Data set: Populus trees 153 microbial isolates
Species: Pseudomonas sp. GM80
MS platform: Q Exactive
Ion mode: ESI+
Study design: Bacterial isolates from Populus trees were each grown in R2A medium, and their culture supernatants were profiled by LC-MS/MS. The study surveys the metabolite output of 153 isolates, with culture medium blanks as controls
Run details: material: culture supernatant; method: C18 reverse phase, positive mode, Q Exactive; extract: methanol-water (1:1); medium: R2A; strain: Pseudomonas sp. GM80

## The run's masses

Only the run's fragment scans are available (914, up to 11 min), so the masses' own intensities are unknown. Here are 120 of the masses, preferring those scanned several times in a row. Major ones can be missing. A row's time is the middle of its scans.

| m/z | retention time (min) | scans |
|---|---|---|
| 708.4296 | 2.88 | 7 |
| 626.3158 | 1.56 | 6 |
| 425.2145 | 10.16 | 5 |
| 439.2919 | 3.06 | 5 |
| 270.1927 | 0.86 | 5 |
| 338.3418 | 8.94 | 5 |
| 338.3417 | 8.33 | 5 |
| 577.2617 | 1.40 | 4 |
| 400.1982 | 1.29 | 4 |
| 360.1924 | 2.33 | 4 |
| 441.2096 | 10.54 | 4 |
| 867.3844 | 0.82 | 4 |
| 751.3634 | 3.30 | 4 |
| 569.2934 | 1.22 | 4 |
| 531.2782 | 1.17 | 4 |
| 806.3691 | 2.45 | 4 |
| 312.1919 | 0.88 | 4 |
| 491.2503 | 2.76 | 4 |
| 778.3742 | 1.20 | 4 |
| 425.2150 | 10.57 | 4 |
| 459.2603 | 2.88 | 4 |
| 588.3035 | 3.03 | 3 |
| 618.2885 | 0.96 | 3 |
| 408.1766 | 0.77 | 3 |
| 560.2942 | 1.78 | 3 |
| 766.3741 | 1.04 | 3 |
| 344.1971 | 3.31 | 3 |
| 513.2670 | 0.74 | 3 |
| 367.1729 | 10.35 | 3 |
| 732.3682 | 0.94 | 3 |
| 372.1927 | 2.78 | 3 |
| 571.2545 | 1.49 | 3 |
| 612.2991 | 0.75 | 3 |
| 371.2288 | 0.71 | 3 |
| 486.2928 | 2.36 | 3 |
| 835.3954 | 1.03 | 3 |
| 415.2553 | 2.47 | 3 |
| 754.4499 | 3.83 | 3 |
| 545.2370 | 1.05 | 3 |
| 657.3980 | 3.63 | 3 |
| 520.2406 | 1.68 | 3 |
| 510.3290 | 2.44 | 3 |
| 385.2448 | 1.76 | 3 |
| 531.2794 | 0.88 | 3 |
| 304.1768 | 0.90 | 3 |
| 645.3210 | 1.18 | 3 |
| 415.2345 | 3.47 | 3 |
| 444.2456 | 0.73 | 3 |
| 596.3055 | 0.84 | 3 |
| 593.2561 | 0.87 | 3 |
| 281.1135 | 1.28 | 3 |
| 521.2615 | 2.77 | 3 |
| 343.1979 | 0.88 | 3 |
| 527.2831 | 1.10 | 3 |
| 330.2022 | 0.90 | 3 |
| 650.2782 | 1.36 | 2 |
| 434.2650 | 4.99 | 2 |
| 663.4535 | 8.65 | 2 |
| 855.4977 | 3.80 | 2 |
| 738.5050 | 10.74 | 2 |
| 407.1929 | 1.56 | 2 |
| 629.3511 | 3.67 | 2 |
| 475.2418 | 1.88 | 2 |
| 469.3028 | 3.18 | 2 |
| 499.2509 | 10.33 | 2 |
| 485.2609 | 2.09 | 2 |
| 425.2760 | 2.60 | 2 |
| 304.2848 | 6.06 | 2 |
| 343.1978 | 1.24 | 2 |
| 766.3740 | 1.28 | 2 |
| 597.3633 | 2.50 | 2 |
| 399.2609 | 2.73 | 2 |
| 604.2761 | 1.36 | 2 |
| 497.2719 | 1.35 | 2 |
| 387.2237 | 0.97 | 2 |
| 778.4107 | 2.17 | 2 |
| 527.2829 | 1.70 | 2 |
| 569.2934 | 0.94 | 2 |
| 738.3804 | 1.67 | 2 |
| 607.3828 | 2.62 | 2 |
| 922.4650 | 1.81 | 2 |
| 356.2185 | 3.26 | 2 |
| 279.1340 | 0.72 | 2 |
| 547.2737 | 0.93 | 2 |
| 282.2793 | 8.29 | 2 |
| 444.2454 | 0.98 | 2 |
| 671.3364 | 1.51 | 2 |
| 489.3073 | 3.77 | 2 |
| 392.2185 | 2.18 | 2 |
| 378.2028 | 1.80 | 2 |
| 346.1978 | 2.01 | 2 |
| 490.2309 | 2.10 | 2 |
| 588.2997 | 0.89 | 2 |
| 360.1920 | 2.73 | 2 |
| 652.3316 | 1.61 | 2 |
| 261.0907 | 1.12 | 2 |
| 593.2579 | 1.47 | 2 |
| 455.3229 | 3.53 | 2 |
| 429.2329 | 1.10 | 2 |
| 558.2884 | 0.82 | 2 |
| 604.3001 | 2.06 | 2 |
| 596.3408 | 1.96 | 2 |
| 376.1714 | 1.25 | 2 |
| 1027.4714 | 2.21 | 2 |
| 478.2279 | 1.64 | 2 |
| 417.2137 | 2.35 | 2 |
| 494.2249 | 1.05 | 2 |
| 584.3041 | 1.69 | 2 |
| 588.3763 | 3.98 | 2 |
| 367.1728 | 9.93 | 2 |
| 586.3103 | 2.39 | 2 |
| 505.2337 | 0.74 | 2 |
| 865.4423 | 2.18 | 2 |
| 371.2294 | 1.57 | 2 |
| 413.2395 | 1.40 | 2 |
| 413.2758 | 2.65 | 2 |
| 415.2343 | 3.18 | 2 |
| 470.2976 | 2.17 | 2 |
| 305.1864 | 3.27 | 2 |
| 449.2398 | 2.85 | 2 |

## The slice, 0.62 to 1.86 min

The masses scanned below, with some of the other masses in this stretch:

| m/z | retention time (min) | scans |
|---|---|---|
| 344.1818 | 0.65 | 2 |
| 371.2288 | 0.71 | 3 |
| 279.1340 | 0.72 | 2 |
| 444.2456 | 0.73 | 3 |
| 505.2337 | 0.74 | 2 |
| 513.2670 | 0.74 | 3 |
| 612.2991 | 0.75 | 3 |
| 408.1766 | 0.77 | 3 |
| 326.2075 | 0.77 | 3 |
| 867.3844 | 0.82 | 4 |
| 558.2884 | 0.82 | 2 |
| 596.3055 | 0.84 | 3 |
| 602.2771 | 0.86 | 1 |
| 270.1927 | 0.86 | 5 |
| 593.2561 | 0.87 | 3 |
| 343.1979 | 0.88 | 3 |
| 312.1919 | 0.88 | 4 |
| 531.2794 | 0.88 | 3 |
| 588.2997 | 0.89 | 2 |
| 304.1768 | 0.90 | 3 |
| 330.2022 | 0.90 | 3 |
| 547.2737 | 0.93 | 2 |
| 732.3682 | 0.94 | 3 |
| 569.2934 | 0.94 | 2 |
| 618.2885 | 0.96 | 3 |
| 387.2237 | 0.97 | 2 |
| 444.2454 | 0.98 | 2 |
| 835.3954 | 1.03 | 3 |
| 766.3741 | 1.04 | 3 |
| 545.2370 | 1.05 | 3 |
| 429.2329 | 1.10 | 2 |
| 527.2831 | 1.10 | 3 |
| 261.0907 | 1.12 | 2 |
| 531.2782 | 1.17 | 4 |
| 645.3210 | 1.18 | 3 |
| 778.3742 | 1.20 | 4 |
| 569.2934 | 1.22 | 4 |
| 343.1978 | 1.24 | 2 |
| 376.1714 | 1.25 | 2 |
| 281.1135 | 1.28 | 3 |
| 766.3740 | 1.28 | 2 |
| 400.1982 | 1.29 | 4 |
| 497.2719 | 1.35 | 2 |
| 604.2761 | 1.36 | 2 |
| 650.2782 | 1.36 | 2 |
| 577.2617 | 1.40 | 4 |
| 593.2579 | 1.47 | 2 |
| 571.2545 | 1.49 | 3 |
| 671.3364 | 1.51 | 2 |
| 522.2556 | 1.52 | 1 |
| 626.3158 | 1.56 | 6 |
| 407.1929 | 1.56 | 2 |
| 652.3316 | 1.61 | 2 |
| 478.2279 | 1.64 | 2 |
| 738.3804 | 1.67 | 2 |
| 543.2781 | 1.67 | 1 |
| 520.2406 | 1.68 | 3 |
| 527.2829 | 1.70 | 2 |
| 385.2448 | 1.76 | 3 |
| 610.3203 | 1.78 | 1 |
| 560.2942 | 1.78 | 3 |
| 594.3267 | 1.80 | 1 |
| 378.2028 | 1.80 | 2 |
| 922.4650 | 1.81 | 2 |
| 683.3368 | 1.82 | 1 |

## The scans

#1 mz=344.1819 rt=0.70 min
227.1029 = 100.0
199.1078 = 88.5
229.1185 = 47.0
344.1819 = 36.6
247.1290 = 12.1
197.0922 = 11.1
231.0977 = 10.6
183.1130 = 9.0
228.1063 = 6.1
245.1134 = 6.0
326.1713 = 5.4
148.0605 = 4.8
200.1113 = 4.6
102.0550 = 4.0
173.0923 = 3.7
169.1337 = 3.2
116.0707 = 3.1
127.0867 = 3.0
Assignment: C15H26N3O6+; most likely C15H25N3O6 as [M+H]+. No structure assigned. Confidence 1.00. Class: Carboxylic acids and derivatives.
Chance of each structure for C15H25N3O6 [M+H]+: 0.43 Pro-Glu-Val, CC(C)C(NC(=O)C(CCC(=O)O)NC(=O)C1CCCN1)C(=O)O; 0.57 not listed
Peaks: 344.1819 C15H26N3O6+ (precursor); 326.1713 C15H24N3O5+ (loss of H2O); 247.1290 C10H19N2O5+ (loss of C5H7NO); 245.1134 C10H17N2O5+ (loss of C5H9NO); 231.0977 C9H15N2O5+ (loss of C6H11NO); 229.1185 C10H17N2O4+ (loss of C5H9NO2); 227.1029 C10H15N2O4+ (loss of C5H11NO2); 199.1078 C9H15N2O3+ (loss of C6H11NO3); 197.0922 C9H13N2O3+ (loss of C6H13NO3); 183.1130 C9H15N2O2+ (loss of C6H11NO4); 148.0605 C5H10NO4+ (loss of C10H16N2O2); 102.0550 C4H8NO2+

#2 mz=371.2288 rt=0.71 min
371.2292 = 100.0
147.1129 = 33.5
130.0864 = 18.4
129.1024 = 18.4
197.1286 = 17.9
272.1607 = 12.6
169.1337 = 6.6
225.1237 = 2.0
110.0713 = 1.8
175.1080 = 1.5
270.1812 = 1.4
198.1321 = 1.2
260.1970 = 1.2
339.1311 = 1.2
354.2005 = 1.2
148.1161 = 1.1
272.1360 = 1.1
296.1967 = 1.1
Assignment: C17H31N4O5+; most likely C17H30N4O5 as [M+H]+. No structure assigned. Confidence 0.95. Class: Polypeptides.
Chance of each structure for C17H30N4O5 [M+H]+: 0.24 Pyroglutamylisoleucyllysine, CCC(C)C(NC(=O)C1CCC(=O)N1)C(=O)NC(CCCCN)C(=O)O; 0.18 PyroGlu-Leu-Lys, CC(C)CC(NC(=O)C1CCC(=O)N1)C(=O)NC(CCCCN)C(=O)O; 0.58 not listed
Peaks: 371.2292 C17H31N4O5+ (precursor); 272.1607 C12H22N3O4+ (loss of C5H9NO); 270.1812 C13H24N3O3+ (loss of C4H7NO2); 225.1237 C11H17N2O3+ (loss of C6H14N2O2); 197.1286 C10H17N2O2+ (loss of C7H14N2O3); 175.1080 C7H15N2O3+ (loss of C10H16N2O2); 169.1337 C9H17N2O+; 147.1129 C6H15N2O2+; 130.0864 C6H12NO2+; 110.0713 C5H8N3+

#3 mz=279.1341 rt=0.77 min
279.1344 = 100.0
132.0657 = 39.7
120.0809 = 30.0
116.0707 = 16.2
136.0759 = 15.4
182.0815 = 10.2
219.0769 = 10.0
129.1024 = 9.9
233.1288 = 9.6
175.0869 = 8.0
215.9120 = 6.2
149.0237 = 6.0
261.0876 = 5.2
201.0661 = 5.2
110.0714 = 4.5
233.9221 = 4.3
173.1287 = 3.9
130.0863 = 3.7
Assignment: C14H19N2O4+; most likely C14H18N2O4 as [M+H]+. No structure assigned. Confidence 0.93. Class: Carboxylic acids and derivatives.
Chance of each structure for C14H18N2O4 [M+H]+: 0.13 tyrosyl-proline, NC(Cc1ccc(O)cc1)C(=O)N1CCCC1C(=O)O; 0.11 NC(Cc1ccccc1)C(=O)N1CC(O)CC1C(=O)O; 0.76 not listed
Peaks: 279.1344 C14H19N2O4+ (precursor); 233.1288 C13H17N2O2+ (loss of CH2O2); 219.0769 C11H11N2O3+ (loss of C3H8O); 201.0661 C11H9N2O2+; 182.0815 C9H12NO3+ (loss of C5H7NO); 175.0869 C10H11N2O+ (loss of C4H8O3); 149.0237 C8H5O3+ (loss of C6H14N2O); 136.0759 C8H10NO+ (loss of C6H9NO3); 132.0657 C5H10NO3+ (loss of C9H9NO); 130.0863 C6H12NO2+ (loss of C8H7NO2); 116.0707 C5H10NO2+ (loss of C9H9NO2)

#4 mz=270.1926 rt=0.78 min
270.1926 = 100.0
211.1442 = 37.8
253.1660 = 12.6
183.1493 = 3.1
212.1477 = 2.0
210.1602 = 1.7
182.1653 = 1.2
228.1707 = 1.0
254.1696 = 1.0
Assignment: C12H24N5O2+; most likely C12H23N5O2 as [M+H]+. No structure assigned. Confidence 0.99. Class: Carboxylic acids and derivatives.
Chance of each structure for C12H23N5O2 [M+H]+: 0.43 cyclo(L-Leu-Arg), CC(C)CC1NC(=O)C(CCCNC(=N)N)NC1=O; 0.04 CCC(C)C1NC(=O)C(CCCNC(=N)N)NC1=O (in silico); 0.53 not listed
Peaks: 270.1926 C12H24N5O2+ (precursor); 253.1660 C12H21N4O2+ (loss of NH3); 211.1442 C11H19N2O2+ (loss of CH5N3); 210.1602 C11H20N3O+ (loss of CH4N2O); 183.1493 C10H19N2O+ (loss of C2H5N3O)

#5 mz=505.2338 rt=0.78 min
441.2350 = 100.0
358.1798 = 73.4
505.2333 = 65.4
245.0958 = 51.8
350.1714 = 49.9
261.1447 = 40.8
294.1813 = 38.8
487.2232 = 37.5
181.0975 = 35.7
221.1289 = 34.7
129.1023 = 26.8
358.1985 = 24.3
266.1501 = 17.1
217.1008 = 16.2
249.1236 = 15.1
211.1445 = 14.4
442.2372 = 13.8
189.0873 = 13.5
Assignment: C21H37N4O8S+; most likely C21H36N4O8S as [M+H]+. No structure assigned. Confidence 0.96.
Peaks: 505.2333 C21H37N4O8S+ (precursor); 487.2232 C21H35N4O7S+ (loss of H2O); 441.2350 C20H33N4O7+ (loss of CH4OS); 358.1985 C16H28N3O6+ (loss of C5H9NO2S); 358.1798 C16H28N3O4S+ (loss of C5H9NO4); 350.1714 C17H24N3O5+; 294.1813 C15H24N3O3+; 266.1501 C13H20N3O3+; 261.1447 C11H21N2O5+; 249.1236 C13H17N2O3+; 221.1289 C12H17N2O2+; 211.1445 C11H19N2O2+; 189.0873 C7H13N2O4+; 181.0975 C9H13N2O2+

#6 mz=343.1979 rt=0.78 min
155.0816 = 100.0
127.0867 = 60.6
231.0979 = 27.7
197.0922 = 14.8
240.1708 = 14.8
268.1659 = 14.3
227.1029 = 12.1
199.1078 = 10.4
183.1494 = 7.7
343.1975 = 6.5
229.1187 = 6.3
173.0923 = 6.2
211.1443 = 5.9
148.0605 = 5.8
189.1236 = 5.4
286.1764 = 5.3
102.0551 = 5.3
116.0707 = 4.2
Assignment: C15H27N4O5+; most likely C15H26N4O5 as [M+H]+. No structure assigned. Confidence 1.00. Class: Polypeptides.
Peaks: 343.1975 C15H27N4O5+ (precursor); 286.1764 C13H24N3O4+ (loss of C2H3NO); 268.1659 C13H22N3O3+ (loss of C2H5NO2); 240.1708 C12H22N3O2+ (loss of C3H5NO3); 231.0979 C9H15N2O5+ (loss of C6H12N2); 229.1187 C10H17N2O4+ (loss of C5H10N2O); 227.1029 C10H15N2O4+ (loss of C5H12N2O); 211.1443 C11H19N2O2+ (loss of C4H8N2O3); 199.1078 C9H15N2O3+ (loss of C6H12N2O2); 197.0922 C9H13N2O3+ (loss of C6H14N2O2); 189.1236 C8H17N2O3+ (loss of C7H10N2O2); 183.1494 C10H19N2O+ (loss of C5H8N2O4); 173.0923 C7H13N2O3+ (loss of C8H14N2O2); 155.0816 C7H11N2O2+ (loss of C8H16N2O3); 148.0605 C5H10NO4+ (loss of C10H17N3O); 127.0867 C6H11N2O+; 116.0707 C5H10NO2+; 102.0551 C4H8NO2+

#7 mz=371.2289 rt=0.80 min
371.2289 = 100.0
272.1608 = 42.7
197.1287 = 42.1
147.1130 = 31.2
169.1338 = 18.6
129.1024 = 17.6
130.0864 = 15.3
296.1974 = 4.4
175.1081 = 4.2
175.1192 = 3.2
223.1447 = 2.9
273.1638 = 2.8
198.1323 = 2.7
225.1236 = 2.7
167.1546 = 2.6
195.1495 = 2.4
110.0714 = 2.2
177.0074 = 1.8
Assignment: C17H31N4O5+; most likely C17H30N4O5 as [M+H]+. No structure assigned. Confidence 0.99.
Peaks: 371.2289 C17H31N4O5+ (precursor); 296.1974 C15H26N3O3+ (loss of C2H5NO2); 272.1608 C12H22N3O4+ (loss of C5H9NO); 225.1236 C11H17N2O3+ (loss of C6H14N2O2); 223.1447 C12H19N2O2+ (loss of C5H12N2O3); 197.1287 C10H17N2O2+ (loss of C7H14N2O3); 195.1495 C11H19N2O+ (loss of C6H12N2O4); 175.1192 C6H15N4O2+ (loss of C11H16O3); 175.1081 C7H15N2O3+ (loss of C10H16N2O2); 169.1338 C9H17N2O+; 167.1546 C10H19N2+; 147.1130 C6H15N2O2+; 130.0864 C6H12NO2+; 110.0714 C5H8N3+

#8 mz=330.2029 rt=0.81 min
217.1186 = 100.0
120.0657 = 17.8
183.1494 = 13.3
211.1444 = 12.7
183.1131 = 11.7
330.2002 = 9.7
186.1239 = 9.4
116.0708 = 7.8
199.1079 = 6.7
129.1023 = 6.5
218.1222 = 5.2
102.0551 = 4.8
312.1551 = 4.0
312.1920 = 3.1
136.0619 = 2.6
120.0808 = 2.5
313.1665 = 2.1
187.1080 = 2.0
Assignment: C15H28N3O5+; most likely C15H27N3O5 as [M+H]+. No structure assigned. Confidence 0.94. Class: Carboxylic acids and derivatives.
Peaks: 330.2002 C15H28N3O5+ (precursor); 217.1186 C9H17N2O4+ (loss of C6H11NO); 211.1444 C11H19N2O2+ (loss of C4H9NO3); 199.1079 C9H15N2O3+ (loss of C6H13NO2); 186.1239 C8H16N3O2+ (loss of C7H12O3); 183.1494 C10H19N2O+ (loss of C5H9NO4); 183.1131 C9H15N2O2+ (loss of C6H13NO3); 116.0708 C5H10NO2+; 102.0551 C4H8NO2+

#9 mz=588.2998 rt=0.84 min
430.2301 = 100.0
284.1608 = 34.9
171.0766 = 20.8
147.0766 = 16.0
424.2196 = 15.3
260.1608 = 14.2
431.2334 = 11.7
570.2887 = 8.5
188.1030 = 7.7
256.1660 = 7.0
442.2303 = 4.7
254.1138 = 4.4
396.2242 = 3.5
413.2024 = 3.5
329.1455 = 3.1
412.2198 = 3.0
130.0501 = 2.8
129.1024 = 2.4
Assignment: C24H42N7O10+; most likely C24H41N7O10 as [M+H]+. No structure assigned. Confidence 0.91. Class: Carboxylic acids and derivatives.
Peaks: 570.2887 C24H40N7O9+ (loss of H2O); 442.2303 C19H32N5O7+ (loss of C5H10N2O3); 430.2301 C18H32N5O7+ (loss of C6H10N2O3); 284.1608 C13H22N3O4+; 260.1608 C11H22N3O4+; 256.1660 C12H22N3O3+; 254.1138 C11H16N3O4+; 188.1030 C7H14N3O3+; 171.0766 C7H11N2O3+; 147.0766 C5H11N2O3+

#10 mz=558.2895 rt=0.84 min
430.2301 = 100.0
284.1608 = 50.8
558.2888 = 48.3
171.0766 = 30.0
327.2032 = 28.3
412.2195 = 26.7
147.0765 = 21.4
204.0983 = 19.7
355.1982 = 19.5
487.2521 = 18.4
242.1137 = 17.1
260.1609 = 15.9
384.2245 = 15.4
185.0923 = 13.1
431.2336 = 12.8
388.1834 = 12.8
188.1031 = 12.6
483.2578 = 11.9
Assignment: C23H40N7O9+; most likely C23H39N7O9 as [M+H]+. No structure assigned. Confidence 0.97.
Peaks: 558.2888 C23H40N7O9+ (precursor); 487.2521 C20H35N6O8+ (loss of C3H5NO); 430.2301 C18H32N5O7+ (loss of C5H8N2O2); 412.2195 C18H30N5O6+ (loss of C5H10N2O3); 388.1834 C15H26N5O7+ (loss of C8H14N2O2); 355.1982 C16H27N4O5+; 327.2032 C15H27N4O4+; 284.1608 C13H22N3O4+; 260.1609 C11H22N3O4+; 242.1137 C10H16N3O4+; 204.0983 C7H14N3O4+; 188.1031 C7H14N3O3+; 185.0923 C8H13N2O3+; 171.0766 C7H11N2O3+; 147.0765 C5H11N2O3+

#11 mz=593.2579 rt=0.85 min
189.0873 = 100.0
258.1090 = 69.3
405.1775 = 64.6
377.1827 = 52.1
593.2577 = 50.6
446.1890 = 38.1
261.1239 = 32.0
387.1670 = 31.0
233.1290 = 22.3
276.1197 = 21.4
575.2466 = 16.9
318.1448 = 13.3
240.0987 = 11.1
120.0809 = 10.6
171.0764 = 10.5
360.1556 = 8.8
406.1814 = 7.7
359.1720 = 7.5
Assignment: C26H37N6O10+; most likely C26H36N6O10 as [M+H]+. No structure assigned. Confidence 0.99. Class: Polypeptides.
Peaks: 593.2577 C26H37N6O10+ (precursor); 575.2466 C26H35N6O9+ (loss of H2O); 446.1890 C17H28N5O9+ (loss of C9H9NO); 387.1670 C19H23N4O5+; 377.1827 C18H25N4O5+; 360.1556 C18H22N3O5+; 359.1720 C18H23N4O4+; 318.1448 C16H20N3O4+; 276.1197 C10H18N3O6+; 261.1239 C14H17N2O3+; 258.1090 C10H16N3O5+; 240.0987 C10H14N3O4+; 233.1290 C13H17N2O2+; 189.0873 C7H13N2O4+; 171.0764 C7H11N2O3+

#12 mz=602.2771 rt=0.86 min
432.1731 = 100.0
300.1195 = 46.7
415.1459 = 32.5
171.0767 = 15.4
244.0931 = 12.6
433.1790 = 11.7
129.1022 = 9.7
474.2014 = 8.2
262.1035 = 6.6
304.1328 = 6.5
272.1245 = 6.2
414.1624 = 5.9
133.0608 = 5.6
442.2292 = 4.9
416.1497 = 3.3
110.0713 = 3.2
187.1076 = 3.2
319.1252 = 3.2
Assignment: Small ions: 171.0767 C7H11N2O3+.

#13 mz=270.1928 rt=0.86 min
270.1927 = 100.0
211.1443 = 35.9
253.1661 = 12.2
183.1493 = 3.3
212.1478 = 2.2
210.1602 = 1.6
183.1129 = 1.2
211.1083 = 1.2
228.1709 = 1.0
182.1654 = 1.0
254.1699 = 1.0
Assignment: C12H24N5O2+; most likely C12H23N5O2 as [M+H]+. No structure assigned. Confidence 0.99.
Chance of each structure for C12H23N5O2 [M+H]+: 0.43 cyclo(L-Leu-Arg), CC(C)CC1NC(=O)C(CCCNC(=N)N)NC1=O; 0.04 CCC(C)C1NC(=O)C(CCCNC(=N)N)NC1=O (in silico); 0.53 not listed
Peaks: 270.1927 C12H24N5O2+ (precursor); 253.1661 C12H21N4O2+ (loss of NH3); 211.1443 C11H19N2O2+ (loss of CH5N3); 210.1602 C11H20N3O+ (loss of CH4N2O); 183.1493 C10H19N2O+ (loss of C2H5N3O)

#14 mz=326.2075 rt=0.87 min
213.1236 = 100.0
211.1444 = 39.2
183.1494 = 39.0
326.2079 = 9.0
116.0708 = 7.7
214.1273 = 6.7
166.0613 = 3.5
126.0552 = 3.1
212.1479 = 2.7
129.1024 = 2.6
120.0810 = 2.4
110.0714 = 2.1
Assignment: C16H28N3O4+; most likely C16H27N3O4 as [M+H]+. No structure assigned. Confidence 1.00. Class: Polypeptides.
Chance of each structure for C16H27N3O4 [M+H]+: 0.47 Ile-Pro-Pro, CCC(C)C(N)C(=O)N1CCCC1C(=O)N1CCCC1C(=O)O; 0.32 Leu-Pro-Pro, CC(C)CC(N)C(=O)N1CCCC1C(=O)N1CCCC1C(=O)O; 0.21 not listed
Peaks: 326.2079 C16H28N3O4+ (precursor); 213.1236 C10H17N2O3+ (loss of C6H11NO); 211.1444 C11H19N2O2+ (loss of C5H9NO2); 183.1494 C10H19N2O+ (loss of C6H9NO3); 116.0708 C5H10NO2+

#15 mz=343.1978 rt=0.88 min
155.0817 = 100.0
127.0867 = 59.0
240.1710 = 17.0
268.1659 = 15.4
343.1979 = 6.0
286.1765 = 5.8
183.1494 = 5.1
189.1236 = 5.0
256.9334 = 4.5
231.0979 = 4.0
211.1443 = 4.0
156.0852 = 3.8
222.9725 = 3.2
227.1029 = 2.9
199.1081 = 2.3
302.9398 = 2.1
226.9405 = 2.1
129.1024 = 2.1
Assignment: C15H27N4O5+; most likely C15H26N4O5 as [M+H]+. No structure assigned. Confidence 0.99. Class: Polypeptides.
Peaks: 343.1979 C15H27N4O5+ (precursor); 286.1765 C13H24N3O4+ (loss of C2H3NO); 268.1659 C13H22N3O3+ (loss of C2H5NO2); 240.1710 C12H22N3O2+ (loss of C3H5NO3); 231.0979 C9H15N2O5+ (loss of C6H12N2); 189.1236 C8H17N2O3+ (loss of C7H10N2O2); 183.1494 C10H19N2O+ (loss of C5H8N2O4); 155.0817 C7H11N2O2+ (loss of C8H16N2O3); 127.0867 C6H11N2O+

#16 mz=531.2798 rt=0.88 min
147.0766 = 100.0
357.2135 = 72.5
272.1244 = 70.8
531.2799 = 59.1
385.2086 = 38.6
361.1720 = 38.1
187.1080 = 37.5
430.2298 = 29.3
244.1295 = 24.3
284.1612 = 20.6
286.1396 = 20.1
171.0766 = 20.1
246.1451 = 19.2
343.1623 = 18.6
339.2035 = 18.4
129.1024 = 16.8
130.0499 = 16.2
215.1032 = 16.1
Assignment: C22H39N6O9+; most likely C22H38N6O9 as [M+H]+. No structure assigned. Confidence 0.96.
Peaks: 531.2799 C22H39N6O9+ (precursor); 430.2298 C18H32N5O7+ (loss of C4H7NO2); 385.2086 C17H29N4O6+ (loss of C5H10N2O3); 361.1720 C14H25N4O7+ (loss of C8H14N2O2); 343.1623 C14H23N4O6+ (loss of C8H16N2O3); 339.2035 C16H27N4O4+ (loss of C6H12N2O5); 286.1396 C12H20N3O5+; 284.1612 C13H22N3O4+; 272.1244 C11H18N3O5+; 246.1451 C10H20N3O4+; 244.1295 C10H18N3O4+; 187.1080 C8H15N2O3+; 171.0766 C7H11N2O3+; 147.0766 C5H11N2O3+; 130.0499 C5H8NO3+

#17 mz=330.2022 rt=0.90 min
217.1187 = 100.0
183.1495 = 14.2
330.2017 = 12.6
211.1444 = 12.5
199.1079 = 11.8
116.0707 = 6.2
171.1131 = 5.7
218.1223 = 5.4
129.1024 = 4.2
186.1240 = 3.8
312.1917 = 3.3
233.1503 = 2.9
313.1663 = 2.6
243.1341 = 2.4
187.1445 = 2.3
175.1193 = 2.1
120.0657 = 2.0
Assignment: C15H28N3O5+; most likely C15H27N3O5 as [M+H]+. No structure assigned. Confidence 1.00. Class: Carboxylic acids and derivatives.
Chance of each structure for C15H27N3O5 [M+H]+: 0.24 Ile-Pro-Thr, CCC(C)C(N)C(=O)N1CCCC1C(=O)NC(C(=O)O)C(C)O; 0.08 Leu-Pro-Thr, CC(C)CC(N)C(=O)N1CCCC1C(=O)NC(C(=O)O)C(C)O; 0.68 not listed
Peaks: 330.2017 C15H28N3O5+ (precursor); 217.1187 C9H17N2O4+ (loss of C6H11NO); 211.1444 C11H19N2O2+ (loss of C4H9NO3); 199.1079 C9H15N2O3+ (loss of C6H13NO2); 183.1495 C10H19N2O+ (loss of C5H9NO4); 171.1131 C8H15N2O2+ (loss of C7H13NO3); 116.0707 C5H10NO2+

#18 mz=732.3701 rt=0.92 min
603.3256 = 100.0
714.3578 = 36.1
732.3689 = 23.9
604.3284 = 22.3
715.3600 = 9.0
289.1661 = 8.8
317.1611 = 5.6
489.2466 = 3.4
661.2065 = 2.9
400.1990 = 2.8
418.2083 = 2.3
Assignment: Formula only (level 4): C36H48F3N7O6, [M+H]+.
Peaks: 732.3689 C36H49F3N7O6+ (precursor); 714.3578 C36H47F3N7O5+ (loss of H2O); 289.1661 C15H21N4O2+

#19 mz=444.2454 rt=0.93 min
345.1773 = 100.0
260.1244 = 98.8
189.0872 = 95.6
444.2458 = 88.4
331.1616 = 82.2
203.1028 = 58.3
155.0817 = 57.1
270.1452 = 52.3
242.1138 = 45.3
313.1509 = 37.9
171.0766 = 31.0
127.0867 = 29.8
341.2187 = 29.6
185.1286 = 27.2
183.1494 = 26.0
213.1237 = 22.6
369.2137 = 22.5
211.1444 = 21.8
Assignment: C19H34N5O7+; most likely C19H33N5O7 as [M+H]+. No structure assigned. Confidence 0.91.
Peaks: 444.2458 C19H34N5O7+ (precursor); 369.2137 C17H29N4O5+ (loss of C2H5NO2); 345.1773 C14H25N4O6+ (loss of C5H9NO); 341.2187 C16H29N4O4+ (loss of C3H5NO3); 331.1616 C13H23N4O6+ (loss of C6H11NO); 313.1509 C13H21N4O5+ (loss of C6H13NO2); 270.1452 C12H20N3O4+ (loss of C7H14N2O3); 260.1244 C10H18N3O5+ (loss of C9H16N2O2); 242.1138 C10H16N3O4+; 213.1237 C10H17N2O3+; 211.1444 C11H19N2O2+; 203.1028 C8H15N2O4+; 189.0872 C7H13N2O4+; 185.1286 C9H17N2O2+; 183.1494 C10H19N2O+; 171.0766 C7H11N2O3+; 155.0817 C7H11N2O2+; 127.0867 C6H11N2O+

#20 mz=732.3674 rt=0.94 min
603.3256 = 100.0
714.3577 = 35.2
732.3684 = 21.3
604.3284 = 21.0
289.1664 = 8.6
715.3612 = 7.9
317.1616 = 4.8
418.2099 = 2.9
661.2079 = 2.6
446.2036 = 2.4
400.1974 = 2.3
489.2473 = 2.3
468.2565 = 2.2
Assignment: Best formula C41H50FN3O8 as [M+H]+; not identified further.
Peaks: 732.3684 C41H51FN3O8+ (precursor); 714.3577 C41H49FN3O7+ (loss of H2O); 317.1616 C12H26FO8+

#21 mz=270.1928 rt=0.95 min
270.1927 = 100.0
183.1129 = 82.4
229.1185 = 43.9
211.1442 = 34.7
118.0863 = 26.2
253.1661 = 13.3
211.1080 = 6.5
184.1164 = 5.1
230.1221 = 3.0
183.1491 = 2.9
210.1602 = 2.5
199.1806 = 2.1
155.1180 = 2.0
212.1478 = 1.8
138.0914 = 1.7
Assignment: C12H24N5O2+; most likely C12H23N5O2 as [M+H]+. No structure assigned. Confidence 0.96. Class: Carboxylic acids and derivatives.
Chance of each structure for C12H23N5O2 [M+H]+: 0.50 cyclo(L-Leu-Arg), CC(C)CC1NC(=O)C(CCCNC(=N)N)NC1=O; 0.06 CCC(C)C1NC(=O)C(CCCNC(=N)N)NC1=O (in silico); 0.44 not listed
Peaks: 270.1927 C12H24N5O2+ (precursor); 253.1661 C12H21N4O2+ (loss of NH3); 211.1442 C11H19N2O2+ (loss of CH5N3); 183.1129 C9H15N2O2+ (loss of C3H9N3); 118.0863 C5H12NO2+ (loss of C7H12N4)

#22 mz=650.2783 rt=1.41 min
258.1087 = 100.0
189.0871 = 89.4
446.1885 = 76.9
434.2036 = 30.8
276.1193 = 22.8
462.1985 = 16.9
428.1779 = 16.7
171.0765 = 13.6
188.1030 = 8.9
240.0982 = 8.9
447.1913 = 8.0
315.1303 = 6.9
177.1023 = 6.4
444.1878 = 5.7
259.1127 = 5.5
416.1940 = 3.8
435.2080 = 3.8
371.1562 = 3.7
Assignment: C28H40N7O11+; most likely C28H39N7O11 as [M+H]+. No structure assigned. Confidence 0.94.
Peaks: 446.1885 C17H28N5O9+; 428.1779 C17H26N5O8+; 315.1303 C12H19N4O6+; 276.1193 C10H18N3O6+; 258.1087 C10H16N3O5+; 240.0982 C10H14N3O4+; 189.0871 C7H13N2O4+; 188.1030 C7H14N3O3+; 177.1023 C10H13N2O+; 171.0765 C7H11N2O3+

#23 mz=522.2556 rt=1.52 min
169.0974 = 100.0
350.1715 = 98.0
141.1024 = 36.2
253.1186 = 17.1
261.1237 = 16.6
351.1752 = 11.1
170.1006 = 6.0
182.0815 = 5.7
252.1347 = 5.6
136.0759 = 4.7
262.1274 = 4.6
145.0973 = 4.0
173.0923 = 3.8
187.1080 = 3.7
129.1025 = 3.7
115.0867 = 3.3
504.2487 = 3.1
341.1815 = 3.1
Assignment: C24H36N5O8+; most likely C24H35N5O8 as [M+H]+. No structure assigned. Confidence 0.99. Class: Polypeptides.
Peaks: 350.1715 C17H24N3O5+ (loss of C7H12N2O3); 261.1237 C14H17N2O3+; 253.1186 C12H17N2O4+; 252.1347 C12H18N3O3+; 182.0815 C9H12NO3+; 169.0974 C8H13N2O2+; 145.0973 C6H13N2O2+; 141.1024 C7H13N2O+; 136.0759 C8H10NO+

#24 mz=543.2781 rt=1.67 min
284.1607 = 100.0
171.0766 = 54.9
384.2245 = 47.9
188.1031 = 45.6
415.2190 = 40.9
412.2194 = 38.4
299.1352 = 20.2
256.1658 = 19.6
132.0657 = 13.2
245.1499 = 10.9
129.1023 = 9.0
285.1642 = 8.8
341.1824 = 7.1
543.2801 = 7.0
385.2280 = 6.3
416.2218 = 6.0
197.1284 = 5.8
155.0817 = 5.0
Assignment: C23H39N6O9+; most likely C23H38N6O9 as [M+H]+. No structure assigned. Confidence 0.98.
Peaks: 543.2801 C23H39N6O9+ (precursor); 415.2190 C18H31N4O7+ (loss of C5H8N2O2); 412.2194 C18H30N5O6+ (loss of C5H9NO3); 341.1824 C15H25N4O5+; 299.1352 C12H19N4O5+; 284.1607 C13H22N3O4+; 256.1658 C12H22N3O3+; 245.1499 C11H21N2O4+; 197.1284 C10H17N2O2+; 188.1031 C7H14N3O3+; 171.0766 C7H11N2O3+; 155.0817 C7H11N2O2+; 132.0657 C5H10NO3+

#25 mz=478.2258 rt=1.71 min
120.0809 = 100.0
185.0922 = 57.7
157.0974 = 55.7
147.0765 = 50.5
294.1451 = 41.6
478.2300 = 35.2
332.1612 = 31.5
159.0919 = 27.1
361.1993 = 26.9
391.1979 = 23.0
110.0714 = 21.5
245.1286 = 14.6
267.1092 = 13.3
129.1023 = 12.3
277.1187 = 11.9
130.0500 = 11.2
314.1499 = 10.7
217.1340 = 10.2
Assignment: Small ions: 159.0919 C10H11N2+, 157.0974 C7H13N2O2+, 147.0765 C5H11N2O3+, 130.0500 C5H8NO3+, 110.0714 C5H8N3+. Often a marker: 159.0919 (tryptophan immonium), 110.0714 (histidine immonium); isomers are possible.

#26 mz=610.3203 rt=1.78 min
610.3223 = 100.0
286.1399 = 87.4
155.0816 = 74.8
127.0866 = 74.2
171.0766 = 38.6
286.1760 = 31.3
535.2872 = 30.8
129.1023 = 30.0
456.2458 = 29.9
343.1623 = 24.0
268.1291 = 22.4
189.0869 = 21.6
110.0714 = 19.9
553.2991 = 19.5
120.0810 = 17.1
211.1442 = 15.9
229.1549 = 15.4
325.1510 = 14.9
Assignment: C27H44N7O9+; most likely C27H43N7O9 as [M+H]+. No structure assigned. Confidence 0.94.
Peaks: 610.3223 C27H44N7O9+ (precursor); 553.2991 C25H41N6O8+ (loss of C2H3NO); 535.2872 C25H39N6O7+ (loss of C2H5NO2); 456.2458 C20H34N5O7+ (loss of C7H10N2O2); 343.1623 C14H23N4O6+; 325.1510 C14H21N4O5+; 286.1760 C13H24N3O4+; 286.1399 C12H20N3O5+; 268.1291 C12H18N3O4+; 229.1549 C11H21N2O3+; 211.1442 C11H19N2O2+; 189.0869 C7H13N2O4+; 171.0766 C7H11N2O3+; 155.0816 C7H11N2O2+; 127.0866 C6H11N2O+; 110.0714 C5H8N3+

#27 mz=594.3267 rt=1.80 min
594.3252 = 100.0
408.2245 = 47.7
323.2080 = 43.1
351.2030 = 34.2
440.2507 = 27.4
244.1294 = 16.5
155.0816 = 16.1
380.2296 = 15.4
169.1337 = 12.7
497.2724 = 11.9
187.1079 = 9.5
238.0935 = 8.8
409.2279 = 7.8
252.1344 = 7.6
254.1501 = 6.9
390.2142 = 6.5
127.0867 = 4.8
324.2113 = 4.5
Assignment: C27H44N7O8+; most likely C27H43N7O8 as [M+H]+. No structure assigned. Confidence 0.91. Class: Polypeptides.
Peaks: 594.3252 C27H44N7O8+ (precursor); 497.2724 C22H37N6O7+ (loss of C5H7NO); 440.2507 C20H34N5O6+ (loss of C7H10N2O2); 408.2245 C19H30N5O5+ (loss of C8H14N2O3); 254.1501 C12H20N3O3+; 252.1344 C12H18N3O3+; 244.1294 C10H18N3O4+; 238.0935 C9H12N5O3+; 187.1079 C8H15N2O3+; 169.1337 C9H17N2O+; 155.0816 C7H11N2O2+; 127.0867 C6H11N2O+

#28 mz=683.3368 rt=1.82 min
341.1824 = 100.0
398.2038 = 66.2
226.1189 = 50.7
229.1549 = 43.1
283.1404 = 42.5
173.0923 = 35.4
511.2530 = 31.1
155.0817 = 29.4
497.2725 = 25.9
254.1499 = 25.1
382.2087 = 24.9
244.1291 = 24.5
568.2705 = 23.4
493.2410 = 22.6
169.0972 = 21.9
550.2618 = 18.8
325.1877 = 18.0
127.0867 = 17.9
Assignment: C29H47N8O11+; most likely C29H46N8O11 as [M+H]+. No structure assigned. Confidence 0.89.
Peaks: 550.2618 C24H36N7O8+ (loss of C5H11NO3); 283.1404 C12H19N4O4+; 254.1499 C12H20N3O3+; 244.1291 C10H18N3O4+; 229.1549 C11H21N2O3+; 226.1189 C10H16N3O3+; 173.0923 C7H13N2O3+; 169.0972 C8H13N2O2+; 155.0817 C7H11N2O2+; 127.0867 C6H11N2O+

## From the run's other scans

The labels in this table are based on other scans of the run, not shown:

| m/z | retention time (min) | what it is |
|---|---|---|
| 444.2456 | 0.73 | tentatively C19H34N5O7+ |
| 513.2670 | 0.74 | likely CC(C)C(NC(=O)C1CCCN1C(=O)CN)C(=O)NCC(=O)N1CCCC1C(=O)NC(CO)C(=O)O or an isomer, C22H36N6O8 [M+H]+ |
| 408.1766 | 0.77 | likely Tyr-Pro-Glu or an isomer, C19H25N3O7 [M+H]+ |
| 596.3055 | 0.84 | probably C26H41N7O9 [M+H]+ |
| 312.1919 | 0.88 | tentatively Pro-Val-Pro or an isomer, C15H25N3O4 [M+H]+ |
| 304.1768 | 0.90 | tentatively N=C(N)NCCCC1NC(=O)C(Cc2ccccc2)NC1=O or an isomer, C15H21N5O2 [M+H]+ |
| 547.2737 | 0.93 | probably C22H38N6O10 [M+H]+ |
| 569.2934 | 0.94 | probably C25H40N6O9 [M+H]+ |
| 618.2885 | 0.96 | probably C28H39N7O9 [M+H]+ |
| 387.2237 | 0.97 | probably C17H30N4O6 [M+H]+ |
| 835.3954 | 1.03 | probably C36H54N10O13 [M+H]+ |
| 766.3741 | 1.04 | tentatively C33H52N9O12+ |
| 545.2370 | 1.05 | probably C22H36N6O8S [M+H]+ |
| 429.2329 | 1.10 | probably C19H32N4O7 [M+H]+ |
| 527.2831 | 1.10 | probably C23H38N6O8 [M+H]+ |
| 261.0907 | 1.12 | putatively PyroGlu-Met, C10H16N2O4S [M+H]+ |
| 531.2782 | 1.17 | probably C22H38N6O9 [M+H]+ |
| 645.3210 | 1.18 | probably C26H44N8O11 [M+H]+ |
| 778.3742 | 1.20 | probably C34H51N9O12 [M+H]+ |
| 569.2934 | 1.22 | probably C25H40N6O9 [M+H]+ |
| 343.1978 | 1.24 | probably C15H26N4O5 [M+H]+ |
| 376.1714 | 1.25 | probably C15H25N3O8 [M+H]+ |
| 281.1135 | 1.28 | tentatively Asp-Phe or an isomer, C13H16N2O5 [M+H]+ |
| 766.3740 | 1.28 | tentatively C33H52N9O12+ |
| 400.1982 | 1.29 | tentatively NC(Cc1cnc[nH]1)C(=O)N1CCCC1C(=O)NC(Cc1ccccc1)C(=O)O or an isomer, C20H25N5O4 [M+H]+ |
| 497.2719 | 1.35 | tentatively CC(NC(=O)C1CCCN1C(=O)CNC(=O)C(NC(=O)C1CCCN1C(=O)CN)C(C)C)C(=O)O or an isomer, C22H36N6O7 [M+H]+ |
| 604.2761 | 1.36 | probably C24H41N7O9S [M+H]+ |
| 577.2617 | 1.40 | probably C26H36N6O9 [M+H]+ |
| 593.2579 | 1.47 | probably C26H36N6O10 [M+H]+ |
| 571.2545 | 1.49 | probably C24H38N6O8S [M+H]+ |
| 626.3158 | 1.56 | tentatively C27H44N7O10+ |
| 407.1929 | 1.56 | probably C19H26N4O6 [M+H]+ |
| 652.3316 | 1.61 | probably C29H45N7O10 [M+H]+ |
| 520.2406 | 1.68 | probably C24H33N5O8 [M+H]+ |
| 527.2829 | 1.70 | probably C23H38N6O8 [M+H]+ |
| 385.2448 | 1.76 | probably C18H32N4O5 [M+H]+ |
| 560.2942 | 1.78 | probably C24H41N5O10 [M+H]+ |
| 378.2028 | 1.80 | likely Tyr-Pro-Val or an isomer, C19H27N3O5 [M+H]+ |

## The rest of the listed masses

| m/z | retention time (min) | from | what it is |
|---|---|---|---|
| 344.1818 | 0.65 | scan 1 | probably C15H25N3O6 [M+H]+ |
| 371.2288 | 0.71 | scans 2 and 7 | probably C17H30N4O5 [M+H]+ |
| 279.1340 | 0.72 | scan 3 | probably C14H18N2O4 [M+H]+ |
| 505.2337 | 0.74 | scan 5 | probably C21H36N4O8S [M+H]+ |
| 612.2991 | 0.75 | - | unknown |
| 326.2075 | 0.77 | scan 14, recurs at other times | probably C16H27N3O4 [M+H]+ (perhaps background, or a peak's tail) |
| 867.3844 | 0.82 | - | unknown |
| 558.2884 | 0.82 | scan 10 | probably C23H39N7O9 [M+H]+ |
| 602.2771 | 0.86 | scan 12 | unknown |
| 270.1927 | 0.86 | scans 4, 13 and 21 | probably C12H23N5O2 [M+H]+ |
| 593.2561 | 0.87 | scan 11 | probably C26H36N6O10 [M+H]+ |
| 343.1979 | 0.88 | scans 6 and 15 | probably C15H26N4O5 [M+H]+ |
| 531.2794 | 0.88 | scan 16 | probably C22H38N6O9 [M+H]+ |
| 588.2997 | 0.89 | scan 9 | probably C24H41N7O10 [M+H]+ |
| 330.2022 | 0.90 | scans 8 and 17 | probably C15H27N3O5 [M+H]+ |
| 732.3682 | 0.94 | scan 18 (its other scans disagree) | probably C36H48F3N7O6 [M+H]+ |
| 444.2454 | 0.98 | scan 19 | probably C19H33N5O7 [M+H]+ |
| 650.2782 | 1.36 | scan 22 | probably C28H39N7O11 [M+H]+ |
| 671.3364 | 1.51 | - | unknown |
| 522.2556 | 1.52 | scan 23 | probably C24H35N5O8 [M+H]+ |
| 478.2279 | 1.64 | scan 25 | unknown |
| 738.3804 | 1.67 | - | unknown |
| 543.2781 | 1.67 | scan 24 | probably C23H38N6O9 [M+H]+ |
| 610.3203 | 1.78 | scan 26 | probably C27H43N7O9 [M+H]+ |
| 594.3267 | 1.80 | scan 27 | probably C27H43N7O8 [M+H]+ |
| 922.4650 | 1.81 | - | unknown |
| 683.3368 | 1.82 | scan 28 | probably C29H46N8O11 [M+H]+ |